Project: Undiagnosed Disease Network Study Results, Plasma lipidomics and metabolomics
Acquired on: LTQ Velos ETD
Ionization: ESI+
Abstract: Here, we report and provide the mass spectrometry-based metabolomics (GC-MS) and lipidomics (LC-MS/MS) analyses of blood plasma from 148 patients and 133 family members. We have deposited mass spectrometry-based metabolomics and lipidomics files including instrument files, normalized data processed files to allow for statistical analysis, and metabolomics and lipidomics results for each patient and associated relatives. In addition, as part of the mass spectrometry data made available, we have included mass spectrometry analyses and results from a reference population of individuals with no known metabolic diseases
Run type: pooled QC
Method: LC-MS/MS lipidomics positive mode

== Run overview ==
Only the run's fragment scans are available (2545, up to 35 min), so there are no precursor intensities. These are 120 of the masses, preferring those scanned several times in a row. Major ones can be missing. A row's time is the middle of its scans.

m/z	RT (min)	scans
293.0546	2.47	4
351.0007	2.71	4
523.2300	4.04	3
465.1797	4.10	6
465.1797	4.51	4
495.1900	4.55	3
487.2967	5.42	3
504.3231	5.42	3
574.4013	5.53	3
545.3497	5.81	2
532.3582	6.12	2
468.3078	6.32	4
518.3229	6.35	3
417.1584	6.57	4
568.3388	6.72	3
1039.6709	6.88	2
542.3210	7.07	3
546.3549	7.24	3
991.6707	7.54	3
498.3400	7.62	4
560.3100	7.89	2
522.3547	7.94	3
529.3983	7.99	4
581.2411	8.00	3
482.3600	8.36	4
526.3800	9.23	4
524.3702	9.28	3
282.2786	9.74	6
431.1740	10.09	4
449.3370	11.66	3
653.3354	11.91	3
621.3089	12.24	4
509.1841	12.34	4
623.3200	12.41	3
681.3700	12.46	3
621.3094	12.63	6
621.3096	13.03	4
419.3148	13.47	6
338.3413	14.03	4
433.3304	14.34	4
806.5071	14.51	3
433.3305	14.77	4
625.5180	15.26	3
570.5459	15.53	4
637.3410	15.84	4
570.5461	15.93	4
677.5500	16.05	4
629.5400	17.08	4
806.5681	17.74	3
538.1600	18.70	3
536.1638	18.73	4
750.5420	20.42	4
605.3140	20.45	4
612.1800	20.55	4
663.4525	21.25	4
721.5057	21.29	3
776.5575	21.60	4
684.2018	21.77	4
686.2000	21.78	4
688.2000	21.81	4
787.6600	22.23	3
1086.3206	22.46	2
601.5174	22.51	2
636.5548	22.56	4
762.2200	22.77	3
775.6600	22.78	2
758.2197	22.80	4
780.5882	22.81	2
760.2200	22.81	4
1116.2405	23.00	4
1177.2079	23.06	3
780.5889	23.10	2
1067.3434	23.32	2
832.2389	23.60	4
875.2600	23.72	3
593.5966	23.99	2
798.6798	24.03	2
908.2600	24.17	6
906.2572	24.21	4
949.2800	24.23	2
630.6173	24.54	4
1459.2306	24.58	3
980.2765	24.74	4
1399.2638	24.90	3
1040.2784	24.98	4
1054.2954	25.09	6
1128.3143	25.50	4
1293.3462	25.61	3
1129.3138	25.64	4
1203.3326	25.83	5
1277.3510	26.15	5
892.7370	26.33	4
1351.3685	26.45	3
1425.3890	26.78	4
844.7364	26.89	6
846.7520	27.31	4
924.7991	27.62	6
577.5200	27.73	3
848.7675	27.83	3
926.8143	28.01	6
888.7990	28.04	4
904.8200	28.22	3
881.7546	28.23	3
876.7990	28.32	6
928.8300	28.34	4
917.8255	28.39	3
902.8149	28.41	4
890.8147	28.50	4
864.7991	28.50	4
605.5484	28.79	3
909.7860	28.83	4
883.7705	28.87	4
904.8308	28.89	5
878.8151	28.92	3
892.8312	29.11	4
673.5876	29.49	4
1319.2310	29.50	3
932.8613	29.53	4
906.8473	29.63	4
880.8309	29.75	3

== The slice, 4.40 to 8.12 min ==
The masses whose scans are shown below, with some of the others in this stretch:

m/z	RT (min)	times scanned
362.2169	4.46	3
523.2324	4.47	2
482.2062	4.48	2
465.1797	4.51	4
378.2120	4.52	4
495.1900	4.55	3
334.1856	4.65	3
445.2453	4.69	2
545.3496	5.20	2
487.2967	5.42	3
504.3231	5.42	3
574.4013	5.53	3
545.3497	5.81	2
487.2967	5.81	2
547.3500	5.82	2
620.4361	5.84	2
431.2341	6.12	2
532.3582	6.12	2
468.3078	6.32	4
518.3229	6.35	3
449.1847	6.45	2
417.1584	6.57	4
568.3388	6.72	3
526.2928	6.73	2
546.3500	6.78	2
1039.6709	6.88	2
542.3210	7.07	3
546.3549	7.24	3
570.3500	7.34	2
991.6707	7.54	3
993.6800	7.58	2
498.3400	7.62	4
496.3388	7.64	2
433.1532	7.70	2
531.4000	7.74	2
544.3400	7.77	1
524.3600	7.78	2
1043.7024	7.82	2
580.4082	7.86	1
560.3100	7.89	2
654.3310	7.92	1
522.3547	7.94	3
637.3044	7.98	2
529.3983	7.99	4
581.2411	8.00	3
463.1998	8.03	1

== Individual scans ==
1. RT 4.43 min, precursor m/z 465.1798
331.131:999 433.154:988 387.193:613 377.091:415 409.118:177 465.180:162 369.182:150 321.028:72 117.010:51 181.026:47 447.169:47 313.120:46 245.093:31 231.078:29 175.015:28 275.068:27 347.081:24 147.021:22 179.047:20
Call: Neutral losses: CH4O to 433.154, C4H8 to 409.118. Formula candidates: C20H35O8P2+, score 0.52. The first would be C20H34O8P2 as [M+H]+. Assuming C20H35O8P2+: fragment formulas: 447.169 C20H33O7P2+, 433.154 C19H31O7P2+, 409.118 C16H27O8P2+, 377.091 C15H23O7P2+, 369.182 C19H30O5P+, 321.028 C11H15O7P2+, 313.120 C15H22O5P+, 181.026 C5H10O5P+.

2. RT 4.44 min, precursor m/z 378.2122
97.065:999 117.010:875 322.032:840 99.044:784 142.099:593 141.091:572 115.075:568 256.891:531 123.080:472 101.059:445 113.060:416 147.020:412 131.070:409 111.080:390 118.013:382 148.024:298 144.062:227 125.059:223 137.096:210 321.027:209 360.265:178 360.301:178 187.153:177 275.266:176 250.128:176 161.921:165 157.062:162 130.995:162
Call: Tentative composition C17H32NO8+. A better scan would help confirm this.
Peak formulas, by exact mass:
m/z 250.128 C10H20NO6+
m/z 148.024 C4H6NO5+
m/z 141.091 C8H13O2+
m/z 137.096 C9H13O+
m/z 131.070 C6H11O3+
m/z 125.059 C7H9O2+
m/z 123.080 C8H11O+
m/z 115.075 C6H11O2+
m/z 113.060 C6H9O2+
m/z 111.080 C7H11O+
m/z 101.059 C5H9O2+
m/z 99.044 C5H7O2+
m/z 97.065 C6H9O+

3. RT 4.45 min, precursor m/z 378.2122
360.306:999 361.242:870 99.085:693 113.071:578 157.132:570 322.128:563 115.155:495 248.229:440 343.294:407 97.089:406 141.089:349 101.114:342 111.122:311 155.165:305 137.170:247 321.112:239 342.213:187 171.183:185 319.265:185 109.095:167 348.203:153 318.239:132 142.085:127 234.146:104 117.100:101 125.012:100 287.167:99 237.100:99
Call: Neutral losses: CH2O to 348.203. Low-mass fragments fit 113.071 C5H9N2O+.

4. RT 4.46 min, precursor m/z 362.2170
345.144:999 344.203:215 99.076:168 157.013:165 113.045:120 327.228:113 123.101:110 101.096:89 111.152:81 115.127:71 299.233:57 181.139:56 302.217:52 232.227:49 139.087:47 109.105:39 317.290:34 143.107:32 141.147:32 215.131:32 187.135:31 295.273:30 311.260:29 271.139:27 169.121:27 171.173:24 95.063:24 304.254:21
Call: The ion is C17H32NO7+. A better scan would help confirm this. Much of the strong signal is not assigned to this ion.

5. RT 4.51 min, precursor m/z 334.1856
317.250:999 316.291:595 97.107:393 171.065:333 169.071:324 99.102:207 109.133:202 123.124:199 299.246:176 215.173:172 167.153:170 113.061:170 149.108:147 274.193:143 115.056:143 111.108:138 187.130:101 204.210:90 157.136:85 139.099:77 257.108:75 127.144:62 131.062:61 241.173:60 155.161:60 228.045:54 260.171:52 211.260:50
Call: The ion is C15H28NO7+. A better scan would help confirm this. Much of the strong signal is not assigned to this ion.

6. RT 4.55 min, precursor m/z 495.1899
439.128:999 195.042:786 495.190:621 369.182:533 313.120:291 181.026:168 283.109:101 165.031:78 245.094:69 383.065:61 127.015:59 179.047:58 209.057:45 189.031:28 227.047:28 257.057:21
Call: Neutral losses: C4H8 to 439.128. Formula candidates: C21H37O9P2+, score 0.78. The first would be C21H36O9P2 as [M+H]+. Assuming C21H37O9P2+: fragments: 439.128 C17H29O9P2+, 383.065 C13H21O9P2+, 369.182 C19H30O5P+, 313.120 C15H22O5P+, 283.109 C14H20O4P+, 245.094 C11H18O4P+, 209.057 C7H14O5P+, 195.042 C6H12O5P+, 181.026 C5H10O5P+, 179.047 C6H12O4P+, 165.031 C5H10O4P+, 127.015 C2H8O4P+.

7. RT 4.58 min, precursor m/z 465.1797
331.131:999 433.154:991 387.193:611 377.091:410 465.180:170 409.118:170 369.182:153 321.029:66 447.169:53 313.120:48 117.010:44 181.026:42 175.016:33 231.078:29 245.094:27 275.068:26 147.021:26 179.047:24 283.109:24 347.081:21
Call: Neutral losses: CH4O to 433.154, C4H8 to 409.118. Formula candidates: C20H35O8P2+, score 0.54. The first would be C20H34O8P2 as [M+H]+. Assuming C20H35O8P2+: fragments: 447.169 C20H33O7P2+, 433.154 C19H31O7P2+, 409.118 C16H27O8P2+, 377.091 C15H23O7P2+, 369.182 C19H30O5P+, 321.029 C11H15O7P2+, 313.120 C15H22O5P+, 181.026 C5H10O5P+.

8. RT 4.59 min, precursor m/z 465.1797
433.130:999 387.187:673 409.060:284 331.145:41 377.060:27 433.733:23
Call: Formula candidates: C29H25N2O4+, score 0.36.

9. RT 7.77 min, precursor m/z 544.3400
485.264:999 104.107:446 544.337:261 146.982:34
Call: Probably LPC 20:4, C28H50NO7P, as [M+H]+.
Peak formulas, by exact mass:
m/z 544.337 precursor
m/z 485.264 C25H42O7P+ (C3H9N lost)
m/z 104.107 C5H14NO+

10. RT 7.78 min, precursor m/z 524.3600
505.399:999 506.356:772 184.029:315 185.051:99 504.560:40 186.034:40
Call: Tentative composition C26H53NO7P+. The selected precursor is its M+2 isotope peak.

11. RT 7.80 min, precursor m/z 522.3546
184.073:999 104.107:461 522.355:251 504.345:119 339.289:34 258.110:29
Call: [M+H]+ of LPC 18:1, C26H52NO7P (rule-based lipid annotation). Double-bond position and branching are not determined.
Peak formulas, by exact mass:
m/z 522.355 precursor
m/z 504.345 C26H51NO6P+ (H2O lost)
m/z 184.073 C5H15NO4P+
m/z 104.107 C5H14NO+

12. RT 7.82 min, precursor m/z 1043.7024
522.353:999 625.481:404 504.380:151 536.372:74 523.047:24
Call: Tentative composition C52H105N2O14P2+. A better scan would help confirm this. Much of the strong signal is not assigned to this ion.

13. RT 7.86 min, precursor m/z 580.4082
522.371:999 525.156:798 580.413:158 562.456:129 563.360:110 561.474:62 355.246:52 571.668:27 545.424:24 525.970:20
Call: Tentative composition C28H59N3O7P+. A better scan would help confirm this.

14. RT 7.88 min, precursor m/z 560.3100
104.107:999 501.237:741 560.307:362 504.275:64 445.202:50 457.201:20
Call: Comes out with scan 11, and together they fit one molecule, C26H52NO7P, as [M+H]+ there and [M+K]+ here. [M+K]+ of LPC 18:1, C26H52NO7P.
Peak formulas, by exact mass:
m/z 560.307 precursor
m/z 501.237 C23H43KO7P+ (C3H9N lost)
m/z 104.107 C5H14NO+

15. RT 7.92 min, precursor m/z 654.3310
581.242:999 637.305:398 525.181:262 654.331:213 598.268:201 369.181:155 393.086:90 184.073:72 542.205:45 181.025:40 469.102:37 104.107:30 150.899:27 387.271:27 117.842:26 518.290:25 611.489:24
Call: Tentative composition C33H54NO8P2+.
Peak formulas, by exact mass:
m/z 654.331 precursor
m/z 637.305 C33H51O8P2+ (NH3 lost)
m/z 598.268 C29H46NO8P2+ (C4H8 lost)
m/z 581.242 C29H43O8P2+ (C4H11N lost)
m/z 542.205 C25H38NO8P2+
m/z 525.181 C25H35O8P2+
m/z 393.086 C15H23O8P2+
m/z 369.181 C19H30O5P+
m/z 184.073 C5H15NO4P+
m/z 181.025 C5H10O5P+

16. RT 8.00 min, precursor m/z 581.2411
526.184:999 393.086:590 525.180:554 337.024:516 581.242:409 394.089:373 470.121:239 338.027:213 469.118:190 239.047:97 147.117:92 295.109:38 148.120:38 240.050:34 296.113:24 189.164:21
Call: Neutral losses: C4H8 to 525.180. Low-mass fragments fit 147.117 C11H15+.

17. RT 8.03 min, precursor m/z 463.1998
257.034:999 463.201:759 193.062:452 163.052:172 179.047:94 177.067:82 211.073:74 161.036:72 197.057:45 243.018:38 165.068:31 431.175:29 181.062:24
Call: Formula candidates: C21H37O7P2+, score 0.37.

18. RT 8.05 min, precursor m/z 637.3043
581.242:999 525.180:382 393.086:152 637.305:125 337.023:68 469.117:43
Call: Tentative composition C33H51O8P2+. This ion alone may not settle the call.
Peak formulas, by exact mass:
m/z 637.305 precursor
m/z 581.242 C29H43O8P2+ (C4H8 lost)
m/z 525.180 C25H35O8P2+
m/z 469.117 C21H27O8P2+
m/z 393.086 C15H23O8P2+
m/z 337.023 C11H15O8P2+

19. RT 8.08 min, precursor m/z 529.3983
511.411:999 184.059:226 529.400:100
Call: The ion is C32H53N2O4+. A better scan would help confirm this. Much of the strong signal is not assigned to this ion.

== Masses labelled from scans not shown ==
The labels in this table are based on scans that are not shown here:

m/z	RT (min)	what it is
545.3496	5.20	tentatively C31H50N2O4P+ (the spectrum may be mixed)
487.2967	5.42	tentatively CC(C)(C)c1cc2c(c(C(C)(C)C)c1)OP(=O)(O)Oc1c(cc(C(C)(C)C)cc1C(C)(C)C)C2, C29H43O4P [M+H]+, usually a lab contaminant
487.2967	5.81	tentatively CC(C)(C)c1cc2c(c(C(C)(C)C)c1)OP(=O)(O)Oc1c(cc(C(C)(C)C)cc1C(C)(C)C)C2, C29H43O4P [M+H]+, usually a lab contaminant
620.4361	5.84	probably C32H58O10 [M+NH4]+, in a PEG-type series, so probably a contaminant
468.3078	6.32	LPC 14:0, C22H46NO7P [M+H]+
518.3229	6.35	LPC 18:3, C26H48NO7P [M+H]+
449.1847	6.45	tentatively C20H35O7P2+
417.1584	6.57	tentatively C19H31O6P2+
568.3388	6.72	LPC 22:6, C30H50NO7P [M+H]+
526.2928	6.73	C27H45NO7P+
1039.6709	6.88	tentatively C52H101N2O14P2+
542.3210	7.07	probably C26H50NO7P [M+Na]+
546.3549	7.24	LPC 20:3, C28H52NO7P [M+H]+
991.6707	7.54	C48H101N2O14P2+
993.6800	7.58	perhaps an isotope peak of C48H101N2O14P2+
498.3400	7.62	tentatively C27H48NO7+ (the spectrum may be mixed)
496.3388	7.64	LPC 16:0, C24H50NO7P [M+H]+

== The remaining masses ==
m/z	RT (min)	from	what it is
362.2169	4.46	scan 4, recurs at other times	probably C17H32NO7+ (the spectrum may be mixed) (perhaps background, or a peak's tail)
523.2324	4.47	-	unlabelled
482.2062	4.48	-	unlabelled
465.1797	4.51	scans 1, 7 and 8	unlabelled
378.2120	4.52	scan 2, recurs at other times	tentatively C17H32NO8+ (perhaps background, or a peak's tail)
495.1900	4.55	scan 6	unlabelled
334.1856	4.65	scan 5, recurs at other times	probably C15H28NO7+ (the spectrum may be mixed) (perhaps background, or a peak's tail)
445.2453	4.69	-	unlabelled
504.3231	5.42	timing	probably [M+NH4]+ of the molecule that gives 487.2967 (C29H43O4P), usually a lab contaminant
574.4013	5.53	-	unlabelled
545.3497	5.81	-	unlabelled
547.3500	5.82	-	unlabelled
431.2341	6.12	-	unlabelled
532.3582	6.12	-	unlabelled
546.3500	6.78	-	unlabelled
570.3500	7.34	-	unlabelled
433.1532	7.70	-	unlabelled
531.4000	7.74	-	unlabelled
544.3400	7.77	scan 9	likely LPC 20:4, C28H50NO7P [M+H]+
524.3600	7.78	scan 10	perhaps an isotope peak of C26H53NO7P+
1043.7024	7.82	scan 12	tentatively C52H105N2O14P2+ (the spectrum may be mixed)
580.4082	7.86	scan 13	tentatively C28H59N3O7P+
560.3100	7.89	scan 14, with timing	probably [M+K]+ of the molecule that gives 522.3547 (LPC 18:1)
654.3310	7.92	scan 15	tentatively C33H54NO8P2+
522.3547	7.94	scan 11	LPC 18:1, C26H52NO7P [M+H]+
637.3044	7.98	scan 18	tentatively C33H51O8P2+
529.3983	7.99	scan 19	probably C32H53N2O4+ (the spectrum may be mixed)
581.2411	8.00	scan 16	unlabelled
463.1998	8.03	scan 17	unlabelled

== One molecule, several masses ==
- At 5.42 min, 2 masses probably come from one molecule, tentatively CC(C)(C)c1cc2c(c(C(C)(C)C)c1)OP(=O)(O)Oc1c(cc(C(C)(C)C)cc1C(C)(C)C)C2 (C29H43O4P), usually a lab contaminant: 487.2967 [M+H]+ and 504.3231 [M+NH4]+.
- At 7.94 min, 2 masses probably come from one molecule, LPC 18:1 (C26H52NO7P): 522.3547 [M+H]+ and 560.3100 [M+K]+.